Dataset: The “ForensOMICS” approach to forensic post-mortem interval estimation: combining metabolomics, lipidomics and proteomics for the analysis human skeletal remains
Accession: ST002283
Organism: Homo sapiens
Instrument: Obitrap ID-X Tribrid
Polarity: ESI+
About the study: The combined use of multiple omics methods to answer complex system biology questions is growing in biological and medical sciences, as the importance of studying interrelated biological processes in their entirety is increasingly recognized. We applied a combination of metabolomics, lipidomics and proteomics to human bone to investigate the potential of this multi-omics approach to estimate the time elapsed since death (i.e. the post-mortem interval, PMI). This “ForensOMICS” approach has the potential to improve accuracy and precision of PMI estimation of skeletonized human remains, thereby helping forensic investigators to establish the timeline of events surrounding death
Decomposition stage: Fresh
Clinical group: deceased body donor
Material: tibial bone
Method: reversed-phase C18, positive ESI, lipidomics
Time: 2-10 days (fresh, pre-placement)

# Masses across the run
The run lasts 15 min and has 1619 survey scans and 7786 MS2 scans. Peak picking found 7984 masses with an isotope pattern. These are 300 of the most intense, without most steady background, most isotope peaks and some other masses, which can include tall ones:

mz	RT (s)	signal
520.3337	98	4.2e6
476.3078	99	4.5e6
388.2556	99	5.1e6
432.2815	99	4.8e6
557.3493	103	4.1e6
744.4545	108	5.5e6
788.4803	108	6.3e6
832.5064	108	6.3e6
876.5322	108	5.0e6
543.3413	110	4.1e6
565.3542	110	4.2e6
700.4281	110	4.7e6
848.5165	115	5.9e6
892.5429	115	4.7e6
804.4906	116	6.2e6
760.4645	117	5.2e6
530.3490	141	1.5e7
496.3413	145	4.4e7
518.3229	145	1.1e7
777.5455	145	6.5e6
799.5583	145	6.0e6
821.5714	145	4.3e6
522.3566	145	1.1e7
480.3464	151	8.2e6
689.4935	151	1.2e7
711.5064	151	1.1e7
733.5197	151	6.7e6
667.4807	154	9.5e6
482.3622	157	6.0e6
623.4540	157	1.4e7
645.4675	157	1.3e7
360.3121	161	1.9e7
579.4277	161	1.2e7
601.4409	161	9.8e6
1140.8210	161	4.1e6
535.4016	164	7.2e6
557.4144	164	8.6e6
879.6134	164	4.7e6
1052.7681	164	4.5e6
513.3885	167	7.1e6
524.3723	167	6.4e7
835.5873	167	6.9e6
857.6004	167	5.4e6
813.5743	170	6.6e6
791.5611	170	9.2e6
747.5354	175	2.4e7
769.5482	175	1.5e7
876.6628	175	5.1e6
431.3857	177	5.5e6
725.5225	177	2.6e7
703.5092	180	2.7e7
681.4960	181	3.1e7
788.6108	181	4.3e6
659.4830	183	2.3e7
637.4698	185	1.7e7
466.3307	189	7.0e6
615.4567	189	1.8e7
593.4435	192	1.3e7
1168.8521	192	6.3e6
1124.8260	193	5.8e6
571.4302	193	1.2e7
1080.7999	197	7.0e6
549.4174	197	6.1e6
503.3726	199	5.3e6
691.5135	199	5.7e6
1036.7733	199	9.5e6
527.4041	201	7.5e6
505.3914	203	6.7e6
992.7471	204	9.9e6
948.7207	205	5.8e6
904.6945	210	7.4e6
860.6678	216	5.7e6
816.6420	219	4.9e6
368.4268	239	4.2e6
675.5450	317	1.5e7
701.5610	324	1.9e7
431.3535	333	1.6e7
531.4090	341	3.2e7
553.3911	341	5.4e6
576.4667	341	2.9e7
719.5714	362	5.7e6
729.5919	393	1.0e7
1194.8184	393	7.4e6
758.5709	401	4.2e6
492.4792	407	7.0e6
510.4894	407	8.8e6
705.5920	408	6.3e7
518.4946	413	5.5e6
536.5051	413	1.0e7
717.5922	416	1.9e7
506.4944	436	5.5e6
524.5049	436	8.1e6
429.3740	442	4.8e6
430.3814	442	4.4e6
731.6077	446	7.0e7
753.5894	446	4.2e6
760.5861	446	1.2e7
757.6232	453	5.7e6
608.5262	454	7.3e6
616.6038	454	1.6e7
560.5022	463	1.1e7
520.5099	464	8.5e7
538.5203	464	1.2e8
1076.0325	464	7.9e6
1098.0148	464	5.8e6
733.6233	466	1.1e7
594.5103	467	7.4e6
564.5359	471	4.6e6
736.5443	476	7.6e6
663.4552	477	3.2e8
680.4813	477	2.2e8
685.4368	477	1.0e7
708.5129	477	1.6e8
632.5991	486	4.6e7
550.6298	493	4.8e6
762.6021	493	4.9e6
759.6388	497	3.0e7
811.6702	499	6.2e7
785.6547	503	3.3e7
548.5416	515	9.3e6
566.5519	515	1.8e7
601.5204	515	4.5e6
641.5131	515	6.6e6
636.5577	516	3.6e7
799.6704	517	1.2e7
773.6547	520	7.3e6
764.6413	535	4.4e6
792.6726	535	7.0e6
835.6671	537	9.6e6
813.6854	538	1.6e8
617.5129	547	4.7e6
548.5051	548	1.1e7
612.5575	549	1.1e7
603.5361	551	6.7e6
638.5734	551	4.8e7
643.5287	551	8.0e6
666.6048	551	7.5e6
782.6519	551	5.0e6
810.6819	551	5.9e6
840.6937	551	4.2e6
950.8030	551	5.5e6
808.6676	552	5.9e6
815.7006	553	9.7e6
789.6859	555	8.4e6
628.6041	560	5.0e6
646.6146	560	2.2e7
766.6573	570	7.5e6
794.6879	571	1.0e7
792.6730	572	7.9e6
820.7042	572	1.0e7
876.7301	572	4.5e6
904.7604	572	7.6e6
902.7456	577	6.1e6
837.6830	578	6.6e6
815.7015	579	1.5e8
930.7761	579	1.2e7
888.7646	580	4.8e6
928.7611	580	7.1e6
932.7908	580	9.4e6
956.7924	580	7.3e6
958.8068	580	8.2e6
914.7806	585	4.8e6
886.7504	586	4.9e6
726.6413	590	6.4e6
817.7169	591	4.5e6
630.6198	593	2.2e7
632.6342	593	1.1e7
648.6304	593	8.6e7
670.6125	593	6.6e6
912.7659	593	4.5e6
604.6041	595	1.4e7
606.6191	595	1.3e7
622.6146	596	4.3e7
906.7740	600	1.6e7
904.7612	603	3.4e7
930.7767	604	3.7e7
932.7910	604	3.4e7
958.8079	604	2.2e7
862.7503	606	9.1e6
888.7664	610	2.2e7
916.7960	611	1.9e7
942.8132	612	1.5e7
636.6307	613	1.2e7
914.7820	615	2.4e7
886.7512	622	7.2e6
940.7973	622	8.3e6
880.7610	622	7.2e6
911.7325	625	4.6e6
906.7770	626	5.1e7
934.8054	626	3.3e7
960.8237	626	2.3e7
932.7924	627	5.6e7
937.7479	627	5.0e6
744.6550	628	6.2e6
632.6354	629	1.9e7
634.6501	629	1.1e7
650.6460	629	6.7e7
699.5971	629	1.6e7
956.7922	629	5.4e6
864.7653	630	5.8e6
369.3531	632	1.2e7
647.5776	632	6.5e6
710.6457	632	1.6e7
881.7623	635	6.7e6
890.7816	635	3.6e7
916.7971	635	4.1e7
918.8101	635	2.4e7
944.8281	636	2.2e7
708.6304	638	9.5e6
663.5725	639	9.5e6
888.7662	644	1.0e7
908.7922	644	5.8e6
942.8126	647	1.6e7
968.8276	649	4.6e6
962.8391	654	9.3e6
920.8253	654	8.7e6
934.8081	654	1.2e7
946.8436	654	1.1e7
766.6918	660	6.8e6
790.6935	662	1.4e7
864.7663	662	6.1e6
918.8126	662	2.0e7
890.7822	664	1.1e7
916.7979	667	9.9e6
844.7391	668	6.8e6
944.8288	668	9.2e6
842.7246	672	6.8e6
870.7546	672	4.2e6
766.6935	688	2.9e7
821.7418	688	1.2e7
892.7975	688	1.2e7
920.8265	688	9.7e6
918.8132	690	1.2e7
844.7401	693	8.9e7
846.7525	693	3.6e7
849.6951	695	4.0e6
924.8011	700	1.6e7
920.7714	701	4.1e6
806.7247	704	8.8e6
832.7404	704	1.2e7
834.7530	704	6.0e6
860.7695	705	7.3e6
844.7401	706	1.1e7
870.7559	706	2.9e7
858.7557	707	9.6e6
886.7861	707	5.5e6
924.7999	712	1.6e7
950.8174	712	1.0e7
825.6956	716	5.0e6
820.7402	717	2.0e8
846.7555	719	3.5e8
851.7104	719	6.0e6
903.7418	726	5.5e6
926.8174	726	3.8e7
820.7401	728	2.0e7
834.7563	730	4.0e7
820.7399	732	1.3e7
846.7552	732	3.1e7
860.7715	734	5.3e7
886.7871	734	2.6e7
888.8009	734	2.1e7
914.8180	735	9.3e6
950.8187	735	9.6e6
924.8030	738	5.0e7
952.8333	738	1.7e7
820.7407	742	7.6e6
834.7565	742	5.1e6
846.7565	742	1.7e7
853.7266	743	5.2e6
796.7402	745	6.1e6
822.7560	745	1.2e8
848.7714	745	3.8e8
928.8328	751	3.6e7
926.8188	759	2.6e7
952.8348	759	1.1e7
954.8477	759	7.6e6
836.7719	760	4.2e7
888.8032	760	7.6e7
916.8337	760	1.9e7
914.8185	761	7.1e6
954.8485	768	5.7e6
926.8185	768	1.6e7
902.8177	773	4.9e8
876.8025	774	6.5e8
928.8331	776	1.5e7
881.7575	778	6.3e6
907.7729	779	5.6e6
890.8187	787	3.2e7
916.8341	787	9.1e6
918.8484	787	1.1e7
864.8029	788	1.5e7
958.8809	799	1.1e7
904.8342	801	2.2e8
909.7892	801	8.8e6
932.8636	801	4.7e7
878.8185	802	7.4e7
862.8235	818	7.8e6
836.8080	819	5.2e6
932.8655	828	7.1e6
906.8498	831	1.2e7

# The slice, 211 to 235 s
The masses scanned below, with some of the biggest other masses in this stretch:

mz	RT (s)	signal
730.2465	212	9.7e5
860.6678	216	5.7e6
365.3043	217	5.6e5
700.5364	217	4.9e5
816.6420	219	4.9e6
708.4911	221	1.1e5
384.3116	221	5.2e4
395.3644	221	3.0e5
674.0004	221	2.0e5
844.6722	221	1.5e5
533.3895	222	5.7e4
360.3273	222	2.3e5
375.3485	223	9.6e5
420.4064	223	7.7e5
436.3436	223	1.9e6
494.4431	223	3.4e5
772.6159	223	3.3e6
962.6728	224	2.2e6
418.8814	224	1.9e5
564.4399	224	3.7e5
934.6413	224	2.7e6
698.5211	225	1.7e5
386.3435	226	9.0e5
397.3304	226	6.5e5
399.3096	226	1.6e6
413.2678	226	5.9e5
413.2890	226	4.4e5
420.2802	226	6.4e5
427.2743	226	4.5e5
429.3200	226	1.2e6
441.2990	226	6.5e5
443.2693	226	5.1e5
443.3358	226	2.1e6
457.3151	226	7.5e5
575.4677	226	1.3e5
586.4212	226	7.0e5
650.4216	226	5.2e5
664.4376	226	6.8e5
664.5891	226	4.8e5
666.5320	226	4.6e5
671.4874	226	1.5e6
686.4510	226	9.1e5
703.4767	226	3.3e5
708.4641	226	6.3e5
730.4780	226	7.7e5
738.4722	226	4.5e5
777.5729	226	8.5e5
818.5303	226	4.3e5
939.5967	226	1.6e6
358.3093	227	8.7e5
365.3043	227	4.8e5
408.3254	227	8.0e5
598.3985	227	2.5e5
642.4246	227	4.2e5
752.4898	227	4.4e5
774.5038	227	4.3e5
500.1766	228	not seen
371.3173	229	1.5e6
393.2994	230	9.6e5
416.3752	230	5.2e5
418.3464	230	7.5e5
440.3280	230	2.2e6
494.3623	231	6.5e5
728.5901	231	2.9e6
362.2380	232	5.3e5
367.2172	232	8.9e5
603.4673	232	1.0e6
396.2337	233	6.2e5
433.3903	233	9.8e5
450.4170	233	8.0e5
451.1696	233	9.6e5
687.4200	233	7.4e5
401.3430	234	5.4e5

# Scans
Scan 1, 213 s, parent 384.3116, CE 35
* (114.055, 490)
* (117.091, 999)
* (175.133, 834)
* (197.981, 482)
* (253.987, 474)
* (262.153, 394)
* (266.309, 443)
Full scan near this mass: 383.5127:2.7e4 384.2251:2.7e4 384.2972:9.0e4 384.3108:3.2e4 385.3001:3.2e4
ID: Best ion formula, uncertain: C22H42NO4+. The spectrum may be mixed.
Peak formulas, by exact mass:
175.133: C9H19O3+
117.091: C6H13O2+
114.055: C5H8NO2+

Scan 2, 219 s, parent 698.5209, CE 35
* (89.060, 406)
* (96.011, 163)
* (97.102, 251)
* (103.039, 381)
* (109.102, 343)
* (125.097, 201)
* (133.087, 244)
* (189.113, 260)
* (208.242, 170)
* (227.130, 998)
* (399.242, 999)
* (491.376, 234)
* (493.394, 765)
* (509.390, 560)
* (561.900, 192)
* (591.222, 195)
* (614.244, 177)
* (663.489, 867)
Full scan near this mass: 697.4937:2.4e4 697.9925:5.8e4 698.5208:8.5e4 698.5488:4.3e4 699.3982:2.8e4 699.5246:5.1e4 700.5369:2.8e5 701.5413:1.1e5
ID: Best ion formula, uncertain: C39H72NO9+. The spectrum may be mixed.

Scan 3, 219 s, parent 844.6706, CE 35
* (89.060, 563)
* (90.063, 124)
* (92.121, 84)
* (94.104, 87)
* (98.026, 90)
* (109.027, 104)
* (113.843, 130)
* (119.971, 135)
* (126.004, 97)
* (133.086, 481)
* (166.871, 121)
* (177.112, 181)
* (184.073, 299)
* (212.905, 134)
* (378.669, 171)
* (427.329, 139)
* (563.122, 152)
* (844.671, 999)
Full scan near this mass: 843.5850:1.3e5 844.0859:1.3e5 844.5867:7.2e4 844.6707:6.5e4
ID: By mass alone: 89.060 C4H9O2+. Often a marker: 89.060 (polyethylene glycol unit); isomers are possible. The spectrum may be mixed.

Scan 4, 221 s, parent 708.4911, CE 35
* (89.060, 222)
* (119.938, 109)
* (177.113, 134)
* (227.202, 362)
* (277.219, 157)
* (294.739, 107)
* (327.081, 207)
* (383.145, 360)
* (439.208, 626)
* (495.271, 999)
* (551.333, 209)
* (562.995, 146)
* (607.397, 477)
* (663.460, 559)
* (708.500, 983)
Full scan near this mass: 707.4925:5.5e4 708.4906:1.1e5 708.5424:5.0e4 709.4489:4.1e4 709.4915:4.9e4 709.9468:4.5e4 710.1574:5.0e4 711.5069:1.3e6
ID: By mass alone: 89.060 C4H9O2+. Often a marker: 89.060 (polyethylene glycol unit); isomers are possible.

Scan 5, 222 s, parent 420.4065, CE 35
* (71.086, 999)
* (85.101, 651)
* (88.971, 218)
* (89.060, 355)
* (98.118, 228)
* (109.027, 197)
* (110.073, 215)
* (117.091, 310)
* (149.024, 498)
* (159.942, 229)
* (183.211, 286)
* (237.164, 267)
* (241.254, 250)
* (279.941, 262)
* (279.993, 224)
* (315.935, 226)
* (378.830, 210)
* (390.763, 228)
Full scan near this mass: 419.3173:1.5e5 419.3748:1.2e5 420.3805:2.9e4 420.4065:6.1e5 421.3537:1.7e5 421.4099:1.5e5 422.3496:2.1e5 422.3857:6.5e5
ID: By mass alone: 117.091 C6H13O2+, 89.060 C4H9O2+, 85.101 C6H13+, 71.086 C5H11+. Often a marker: 89.060 (polyethylene glycol unit); isomers are possible.

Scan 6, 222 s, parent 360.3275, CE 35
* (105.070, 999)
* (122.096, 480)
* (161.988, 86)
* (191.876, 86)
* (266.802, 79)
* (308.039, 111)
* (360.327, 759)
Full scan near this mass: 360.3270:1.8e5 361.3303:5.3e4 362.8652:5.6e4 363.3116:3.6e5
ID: Ion C24H42NO+, likely [M+H]+ of C24H41NO; structure open.
Peak formulas, by exact mass:
360.327: C24H42NO+ (precursor)
122.096: C8H12N+
105.070: C8H9+

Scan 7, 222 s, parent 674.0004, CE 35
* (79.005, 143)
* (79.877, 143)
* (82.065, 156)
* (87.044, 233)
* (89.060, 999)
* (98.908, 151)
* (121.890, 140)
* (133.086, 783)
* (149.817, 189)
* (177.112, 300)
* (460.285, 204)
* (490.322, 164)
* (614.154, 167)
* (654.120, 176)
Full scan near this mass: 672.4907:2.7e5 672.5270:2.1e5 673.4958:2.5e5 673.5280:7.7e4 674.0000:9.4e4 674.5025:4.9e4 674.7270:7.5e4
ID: By mass alone: 89.060 C4H9O2+, 87.044 C4H7O2+, 82.065 C5H8N+. Often a marker: 89.060 (polyethylene glycol unit); isomers are possible. The spectrum may be mixed.

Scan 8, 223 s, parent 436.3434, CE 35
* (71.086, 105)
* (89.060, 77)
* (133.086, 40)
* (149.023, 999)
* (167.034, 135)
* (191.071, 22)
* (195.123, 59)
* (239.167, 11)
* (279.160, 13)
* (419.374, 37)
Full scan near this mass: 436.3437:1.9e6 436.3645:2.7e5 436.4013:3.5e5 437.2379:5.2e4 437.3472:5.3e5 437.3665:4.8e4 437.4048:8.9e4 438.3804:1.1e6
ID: Ion C26H46NO4+, likely [M+NH4]+ of C26H42O4; structure open.
Peak formulas, by exact mass:
167.034: C8H7O4+
149.023: C8H5O3+
71.086: C5H11+
Possible structures for C26H42O4 [M+NH4]+ (probability):
Dinonyl phthalate, CCCCCCCCCOC(=O)c1ccccc1C(=O)OCCCCCCCCC, p=0.10
dinonan-2-yl benzene-1,3-dicarboxylate, CCCCCCCC(C)OC(=O)c1cccc(C(=O)OC(C)CCCCCCC)c1, p=0.03
Di(2,6-dimethyl-4-heptyl) phthalate, CC(C)CC(CC(C)C)OC(=O)c1ccccc1C(=O)OC(CC(C)C)CC(C)C, p=0.03
something else, p=0.84

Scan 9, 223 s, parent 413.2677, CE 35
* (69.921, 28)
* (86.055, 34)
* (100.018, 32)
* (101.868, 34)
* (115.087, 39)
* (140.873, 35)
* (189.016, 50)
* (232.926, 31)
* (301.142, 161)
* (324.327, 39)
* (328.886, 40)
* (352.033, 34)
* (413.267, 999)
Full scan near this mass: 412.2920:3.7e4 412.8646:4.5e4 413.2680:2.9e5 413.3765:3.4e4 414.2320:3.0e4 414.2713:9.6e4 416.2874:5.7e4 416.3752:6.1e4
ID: Best ion formula, uncertain: C24H38NaO4+. A better scan would help confirm this.

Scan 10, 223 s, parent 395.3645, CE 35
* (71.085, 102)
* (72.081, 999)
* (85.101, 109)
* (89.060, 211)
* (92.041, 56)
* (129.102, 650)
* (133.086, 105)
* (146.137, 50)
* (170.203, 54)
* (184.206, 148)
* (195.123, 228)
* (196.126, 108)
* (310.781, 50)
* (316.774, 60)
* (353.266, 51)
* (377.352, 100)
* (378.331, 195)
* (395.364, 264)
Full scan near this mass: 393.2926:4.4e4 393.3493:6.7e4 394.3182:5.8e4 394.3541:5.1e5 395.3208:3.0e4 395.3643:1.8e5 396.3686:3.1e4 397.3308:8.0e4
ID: By mass alone: 129.102 C6H13N2O+, 89.060 C4H9O2+, 85.101 C6H13+, 72.081 C4H10N+, 71.085 C5H11+. Often a marker: 89.060 (polyethylene glycol unit); isomers are possible.

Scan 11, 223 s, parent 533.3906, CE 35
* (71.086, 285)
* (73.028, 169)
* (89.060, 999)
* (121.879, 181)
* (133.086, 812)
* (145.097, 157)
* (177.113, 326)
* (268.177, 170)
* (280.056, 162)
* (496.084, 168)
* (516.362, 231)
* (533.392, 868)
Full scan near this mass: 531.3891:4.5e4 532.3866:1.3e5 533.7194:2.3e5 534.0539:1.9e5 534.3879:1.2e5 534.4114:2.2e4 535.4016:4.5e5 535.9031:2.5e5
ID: By mass alone: 145.097 C6H13N2O2+, 89.060 C4H9O2+, 73.028 C3H5O2+, 71.086 C5H11+. Often a marker: 89.060 (polyethylene glycol unit); isomers are possible.

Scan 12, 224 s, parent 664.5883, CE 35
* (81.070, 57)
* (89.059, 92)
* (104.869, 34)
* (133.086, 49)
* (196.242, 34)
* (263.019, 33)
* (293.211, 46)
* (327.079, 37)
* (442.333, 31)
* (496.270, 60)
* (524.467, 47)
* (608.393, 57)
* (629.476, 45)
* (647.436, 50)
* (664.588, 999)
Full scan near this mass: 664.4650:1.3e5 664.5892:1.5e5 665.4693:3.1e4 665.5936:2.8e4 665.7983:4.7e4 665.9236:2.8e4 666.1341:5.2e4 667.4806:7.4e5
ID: Best ion formula, uncertain: C41H78NO5+. A better scan would help confirm this.

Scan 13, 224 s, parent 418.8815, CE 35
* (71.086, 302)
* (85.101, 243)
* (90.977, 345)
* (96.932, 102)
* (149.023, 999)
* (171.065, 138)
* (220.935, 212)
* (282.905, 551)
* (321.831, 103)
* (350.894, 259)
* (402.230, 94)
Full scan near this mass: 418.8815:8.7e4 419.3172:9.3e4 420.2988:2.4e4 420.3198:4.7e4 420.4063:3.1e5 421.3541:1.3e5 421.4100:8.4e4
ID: By mass alone: 85.101 C6H13+, 71.086 C5H11+. The spectrum may be mixed.

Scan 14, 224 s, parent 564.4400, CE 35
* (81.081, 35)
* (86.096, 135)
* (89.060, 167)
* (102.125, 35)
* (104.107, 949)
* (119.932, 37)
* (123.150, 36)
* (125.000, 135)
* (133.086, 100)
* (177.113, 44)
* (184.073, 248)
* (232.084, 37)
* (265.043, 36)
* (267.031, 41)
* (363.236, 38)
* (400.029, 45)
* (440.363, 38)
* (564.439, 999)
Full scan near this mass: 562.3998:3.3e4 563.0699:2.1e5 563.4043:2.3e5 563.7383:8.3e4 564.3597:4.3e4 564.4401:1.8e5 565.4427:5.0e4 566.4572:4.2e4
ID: Ion C30H63NO6P+, likely [M+H]+ of C30H62NO6P; structure open.
Peak formulas, by exact mass:
564.439: C30H63NO6P+ (precursor)
184.073: C5H15NO4P+
125.000: C2H6O4P+
104.107: C5H14NO+
86.096: C5H12N+

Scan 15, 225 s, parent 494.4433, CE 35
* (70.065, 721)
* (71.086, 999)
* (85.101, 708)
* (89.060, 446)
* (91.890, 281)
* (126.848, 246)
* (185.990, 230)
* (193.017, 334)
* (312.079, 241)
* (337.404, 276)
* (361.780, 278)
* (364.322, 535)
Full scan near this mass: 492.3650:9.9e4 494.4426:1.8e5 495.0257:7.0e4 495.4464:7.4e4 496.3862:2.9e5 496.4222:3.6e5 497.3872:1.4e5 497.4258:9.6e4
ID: By mass alone: 89.060 C4H9O2+, 85.101 C6H13+, 71.086 C5H11+, 70.065 C4H8N+. Often a marker: 89.060 (polyethylene glycol unit), 70.065 (proline immonium); isomers are possible. Tentative formulas, best first: C31H57N3Na+, score 0.14.

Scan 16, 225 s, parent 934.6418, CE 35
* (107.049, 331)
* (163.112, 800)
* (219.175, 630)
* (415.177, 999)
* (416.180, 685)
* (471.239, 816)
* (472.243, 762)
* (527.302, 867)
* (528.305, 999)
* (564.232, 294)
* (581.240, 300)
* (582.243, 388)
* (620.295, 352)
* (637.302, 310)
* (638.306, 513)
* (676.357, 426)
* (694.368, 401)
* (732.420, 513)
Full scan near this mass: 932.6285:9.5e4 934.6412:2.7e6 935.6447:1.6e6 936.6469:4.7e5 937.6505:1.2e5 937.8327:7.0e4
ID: Best ion formula, uncertain: C56H88NO10+. A better scan would help confirm this.

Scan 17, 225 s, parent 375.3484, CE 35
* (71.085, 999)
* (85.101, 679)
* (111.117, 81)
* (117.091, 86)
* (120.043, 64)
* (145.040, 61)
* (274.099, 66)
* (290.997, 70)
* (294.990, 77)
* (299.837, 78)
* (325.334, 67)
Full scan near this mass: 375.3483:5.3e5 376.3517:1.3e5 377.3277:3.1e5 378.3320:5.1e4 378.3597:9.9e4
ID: Best ion formula, uncertain: C22H47O4+. A better scan would help confirm this.
Peak formulas, by exact mass:
117.091: C6H13O2+
111.117: C8H15+
85.101: C6H13+
71.085: C5H11+

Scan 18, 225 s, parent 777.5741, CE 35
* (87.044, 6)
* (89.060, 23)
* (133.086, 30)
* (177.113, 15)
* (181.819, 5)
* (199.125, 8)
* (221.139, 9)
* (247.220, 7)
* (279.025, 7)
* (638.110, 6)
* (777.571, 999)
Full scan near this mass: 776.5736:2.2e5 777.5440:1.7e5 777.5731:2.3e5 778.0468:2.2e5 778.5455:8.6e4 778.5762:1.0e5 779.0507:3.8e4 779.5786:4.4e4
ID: Ion C40H82NaO12+, likely [M+Na]+ of C40H82O12; structure open. This ion alone may not settle the call. The spectrum may be mixed.
Peak formulas, by exact mass:
777.571: C40H82NaO12+ (precursor)
221.139: C10H21O5+
177.113: C8H17O4+
89.060: C4H9O2+
87.044: C4H7O2+

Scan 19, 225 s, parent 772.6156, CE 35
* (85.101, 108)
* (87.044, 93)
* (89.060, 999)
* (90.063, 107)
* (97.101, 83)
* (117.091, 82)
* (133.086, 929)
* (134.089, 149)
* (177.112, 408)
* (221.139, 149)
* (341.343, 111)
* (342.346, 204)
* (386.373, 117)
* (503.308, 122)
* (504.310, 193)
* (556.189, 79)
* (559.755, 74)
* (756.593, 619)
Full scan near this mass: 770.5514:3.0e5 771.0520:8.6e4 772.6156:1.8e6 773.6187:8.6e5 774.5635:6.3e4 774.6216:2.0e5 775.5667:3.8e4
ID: Ion C40H86NO12+, likely [M+NH4]+ of C40H82O12; structure open.
Peak formulas, by exact mass:
503.308: C22H47O12+
221.139: C10H21O5+
177.112: C8H17O4+
117.091: C6H13O2+
97.101: C7H13+
89.060: C4H9O2+
87.044: C4H7O2+
85.101: C6H13+
Possible structures for C40H82O12 [M+NH4]+ (probability):
CCCCCCCCCCCCCCCCCCOCCOCCOCCOCCOCCOCCOCCOCCOCCOCCOCCO, p=0.49
something else, p=0.51

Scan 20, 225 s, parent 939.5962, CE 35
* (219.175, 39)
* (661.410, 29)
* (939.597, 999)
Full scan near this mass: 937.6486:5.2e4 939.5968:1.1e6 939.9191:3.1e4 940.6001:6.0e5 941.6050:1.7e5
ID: Likely CC(C)(C)c1cc(CCC(=O)OCC(CO)(COC(=O)CCc2cc(C(C)(C)C)c(O)c(C(C)(C)C)c2)COC(=O)CCc2cc(C(C)(C)C)c(O)c(C(C)(C)C)c2)cc(C(C)(C)C)c1O (C56H84O10, [M+Na]+).
Peak formulas, by exact mass:
939.597: C56H84NaO10+ (precursor)
219.175: C15H23O+ (*Cc1cc(C(C)(C)C)c(O)c(C(C)(C)C)c1)
Possible structures for C56H84O10 [M+Na]+ (probability):
CC(C)(C)c1cc(CCC(=O)OCC(CO)(COC(=O)CCc2cc(C(C)(C)C)c(O)c(C(C)(C)C)c2)COC(=O)CCc2cc(C(C)(C)C)c(O)c(C(C)(C)C)c2)cc(C(C)(C)C)c1O, p=0.71
something else, p=0.29

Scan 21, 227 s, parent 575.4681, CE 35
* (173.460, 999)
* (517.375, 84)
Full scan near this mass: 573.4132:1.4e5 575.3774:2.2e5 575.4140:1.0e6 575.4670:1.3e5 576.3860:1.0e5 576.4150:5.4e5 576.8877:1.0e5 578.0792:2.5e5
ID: Best ion formula, uncertain: C36H63O5+. A better scan would help confirm this. The spectrum may be mixed.

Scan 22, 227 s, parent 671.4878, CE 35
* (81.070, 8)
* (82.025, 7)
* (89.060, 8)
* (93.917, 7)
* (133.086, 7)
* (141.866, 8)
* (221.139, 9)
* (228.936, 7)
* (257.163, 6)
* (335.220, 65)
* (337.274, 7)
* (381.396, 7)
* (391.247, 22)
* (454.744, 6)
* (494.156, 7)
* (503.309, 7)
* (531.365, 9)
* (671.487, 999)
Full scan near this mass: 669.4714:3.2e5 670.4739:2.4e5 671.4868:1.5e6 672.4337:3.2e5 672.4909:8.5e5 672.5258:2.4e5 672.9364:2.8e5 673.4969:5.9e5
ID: Best ion formula, uncertain: C39H68NaO7+. This ion alone may not settle the call.
Peak formulas, by exact mass:
671.487: C39H68NaO7+ (precursor)
531.365: C30H52NaO6+
391.247: C23H35O5+
337.274: C21H37O3+
335.220: C18H32NaO4+
81.070: C6H9+

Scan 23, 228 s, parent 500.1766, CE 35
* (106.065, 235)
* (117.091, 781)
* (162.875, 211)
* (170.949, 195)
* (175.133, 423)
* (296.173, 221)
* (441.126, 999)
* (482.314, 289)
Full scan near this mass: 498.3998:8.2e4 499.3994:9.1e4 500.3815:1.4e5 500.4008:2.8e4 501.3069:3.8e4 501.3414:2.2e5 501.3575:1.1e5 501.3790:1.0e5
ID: By mass alone: 117.091 C6H13O2+, 106.065 C7H8N+.

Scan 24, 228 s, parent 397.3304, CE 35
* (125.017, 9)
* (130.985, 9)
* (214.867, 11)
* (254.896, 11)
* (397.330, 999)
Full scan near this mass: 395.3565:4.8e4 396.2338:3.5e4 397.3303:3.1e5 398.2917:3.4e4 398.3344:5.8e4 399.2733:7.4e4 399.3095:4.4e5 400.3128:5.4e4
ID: Best ion formula, uncertain: C22H46NaO4+. This ion alone may not settle the call.

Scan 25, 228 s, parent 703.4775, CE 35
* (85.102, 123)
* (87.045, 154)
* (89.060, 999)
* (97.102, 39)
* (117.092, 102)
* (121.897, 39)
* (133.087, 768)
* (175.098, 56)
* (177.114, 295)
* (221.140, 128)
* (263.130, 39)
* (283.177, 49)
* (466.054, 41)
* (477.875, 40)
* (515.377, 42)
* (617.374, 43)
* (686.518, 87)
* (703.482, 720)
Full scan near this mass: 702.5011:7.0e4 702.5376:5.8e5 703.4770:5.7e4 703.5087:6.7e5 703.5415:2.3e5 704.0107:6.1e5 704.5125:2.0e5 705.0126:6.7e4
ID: By mass alone: 89.060 C4H9O2+, 85.102 C6H13+. Often a marker: 89.060 (polyethylene glycol unit); isomers are possible. The spectrum may be mixed.

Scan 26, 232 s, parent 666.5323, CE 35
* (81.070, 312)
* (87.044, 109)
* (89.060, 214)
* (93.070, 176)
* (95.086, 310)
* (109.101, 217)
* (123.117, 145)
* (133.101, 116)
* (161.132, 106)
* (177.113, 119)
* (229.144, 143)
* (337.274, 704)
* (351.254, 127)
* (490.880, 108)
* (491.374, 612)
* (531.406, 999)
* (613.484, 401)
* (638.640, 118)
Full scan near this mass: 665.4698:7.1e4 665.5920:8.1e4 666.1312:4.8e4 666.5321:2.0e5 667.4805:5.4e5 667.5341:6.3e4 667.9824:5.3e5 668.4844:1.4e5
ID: Best ion formula, uncertain: C39H72NO7+.
Peak formulas, by exact mass:
613.484: C39H65O5+
491.374: C30H51O5+
351.254: C21H35O4+
337.274: C21H37O3+
229.144: C12H21O4+
161.132: C12H17+
123.117: C9H15+
109.101: C8H13+
95.086: C7H11+
93.070: C7H9+
87.044: C4H7O2+
81.070: C6H9+

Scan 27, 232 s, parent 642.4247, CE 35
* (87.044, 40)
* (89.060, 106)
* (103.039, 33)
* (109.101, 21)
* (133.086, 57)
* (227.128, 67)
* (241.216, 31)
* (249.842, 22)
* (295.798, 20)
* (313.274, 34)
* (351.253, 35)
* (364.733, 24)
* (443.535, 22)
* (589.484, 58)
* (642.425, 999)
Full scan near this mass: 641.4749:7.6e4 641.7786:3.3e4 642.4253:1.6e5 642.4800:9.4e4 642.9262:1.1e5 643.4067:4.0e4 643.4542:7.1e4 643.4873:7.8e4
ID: By mass alone: 109.101 C8H13+, 103.039 C4H7O3+, 89.060 C4H9O2+, 87.044 C4H7O2+. Often a marker: 89.060 (polyethylene glycol unit); isomers are possible. The spectrum may be mixed.

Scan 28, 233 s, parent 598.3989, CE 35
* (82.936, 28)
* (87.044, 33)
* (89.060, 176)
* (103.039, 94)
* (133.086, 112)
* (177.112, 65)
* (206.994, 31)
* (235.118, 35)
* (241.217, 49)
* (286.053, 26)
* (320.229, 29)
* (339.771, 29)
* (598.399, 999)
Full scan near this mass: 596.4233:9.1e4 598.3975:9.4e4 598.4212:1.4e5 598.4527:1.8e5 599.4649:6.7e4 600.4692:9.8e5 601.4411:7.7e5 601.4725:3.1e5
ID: By mass alone: 103.039 C4H7O3+, 89.060 C4H9O2+, 87.044 C4H7O2+. Often a marker: 89.060 (polyethylene glycol unit); isomers are possible. The spectrum may be mixed.

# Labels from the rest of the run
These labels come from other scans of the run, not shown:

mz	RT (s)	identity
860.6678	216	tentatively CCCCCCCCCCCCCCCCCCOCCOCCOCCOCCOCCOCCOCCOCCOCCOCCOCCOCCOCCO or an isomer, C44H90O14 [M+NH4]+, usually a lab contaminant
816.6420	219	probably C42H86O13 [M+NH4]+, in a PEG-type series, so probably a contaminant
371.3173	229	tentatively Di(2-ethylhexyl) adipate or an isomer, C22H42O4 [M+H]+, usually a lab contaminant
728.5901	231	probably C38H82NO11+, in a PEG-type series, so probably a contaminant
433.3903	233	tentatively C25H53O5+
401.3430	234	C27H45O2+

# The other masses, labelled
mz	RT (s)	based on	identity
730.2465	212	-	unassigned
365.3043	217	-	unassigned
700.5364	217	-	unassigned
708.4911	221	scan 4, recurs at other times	unassigned (perhaps background, or a peak's tail)
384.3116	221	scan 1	tentatively C22H42NO4+ (the spectrum may be mixed)
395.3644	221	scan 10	unassigned
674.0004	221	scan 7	unassigned
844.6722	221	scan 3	unassigned
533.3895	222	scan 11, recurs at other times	unassigned (perhaps background, or a peak's tail)
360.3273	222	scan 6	probably C24H41NO [M+H]+
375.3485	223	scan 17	tentatively C22H47O4+
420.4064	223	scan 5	unassigned
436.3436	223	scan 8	probably C26H42O4 [M+NH4]+
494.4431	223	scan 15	unassigned
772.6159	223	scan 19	probably C40H82O12 [M+NH4]+, in a PEG-type series, so probably a contaminant
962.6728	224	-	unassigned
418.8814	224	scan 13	unassigned
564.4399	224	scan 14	probably C30H62NO6P [M+H]+
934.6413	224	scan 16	tentatively C56H88NO10+
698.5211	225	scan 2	tentatively C39H72NO9+ (the spectrum may be mixed)
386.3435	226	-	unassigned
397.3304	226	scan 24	tentatively C22H46NaO4+
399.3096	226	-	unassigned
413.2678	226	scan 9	tentatively C24H38NaO4+
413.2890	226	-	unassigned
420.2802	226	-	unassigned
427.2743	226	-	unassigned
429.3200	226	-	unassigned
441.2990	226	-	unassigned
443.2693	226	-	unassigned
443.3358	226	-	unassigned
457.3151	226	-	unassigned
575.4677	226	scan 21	tentatively C36H63O5+ (the spectrum may be mixed)
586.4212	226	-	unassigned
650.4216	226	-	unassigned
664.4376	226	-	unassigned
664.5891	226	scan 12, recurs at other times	tentatively C41H78NO5+ (perhaps background, or a peak's tail)
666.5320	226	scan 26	tentatively C39H72NO7+
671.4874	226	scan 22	tentatively C39H68NaO7+
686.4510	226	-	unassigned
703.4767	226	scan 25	unassigned
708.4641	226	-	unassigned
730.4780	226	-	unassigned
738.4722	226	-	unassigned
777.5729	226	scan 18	probably C40H82O12 [M+Na]+ (the spectrum may be mixed)
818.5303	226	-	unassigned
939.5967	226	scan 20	likely CC(C)(C)c1cc(CCC(=O)OCC(CO)(COC(=O)CCc2cc(C(C)(C)C)c(O)c(C(C)(C)C)c2)COC(=O)CCc2cc(C(C)(C)C)c(O)c(C(C)(C)C)c2)cc(C(C)(C)C)c1O, C56H84O10 [M+Na]+, usually a lab contaminant
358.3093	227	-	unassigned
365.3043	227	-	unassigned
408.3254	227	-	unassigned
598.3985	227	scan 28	unassigned
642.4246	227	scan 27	unassigned
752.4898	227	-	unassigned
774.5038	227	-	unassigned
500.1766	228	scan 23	unassigned
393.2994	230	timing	probably [M+Na]+ of the molecule that gives 371.3173 (tentatively Di(2-ethylhexyl) adipate or an isomer), usually a lab contaminant
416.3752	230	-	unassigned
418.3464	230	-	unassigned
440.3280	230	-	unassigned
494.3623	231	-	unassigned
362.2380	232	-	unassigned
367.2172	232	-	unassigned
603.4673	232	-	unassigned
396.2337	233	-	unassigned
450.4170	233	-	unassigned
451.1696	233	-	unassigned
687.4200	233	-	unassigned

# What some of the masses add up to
- At 229 s, 2 masses probably come from one molecule, tentatively Di(2-ethylhexyl) adipate or an isomer (C22H42O4), usually a lab contaminant: 371.3173 [M+H]+ and 393.2994 [M+Na]+.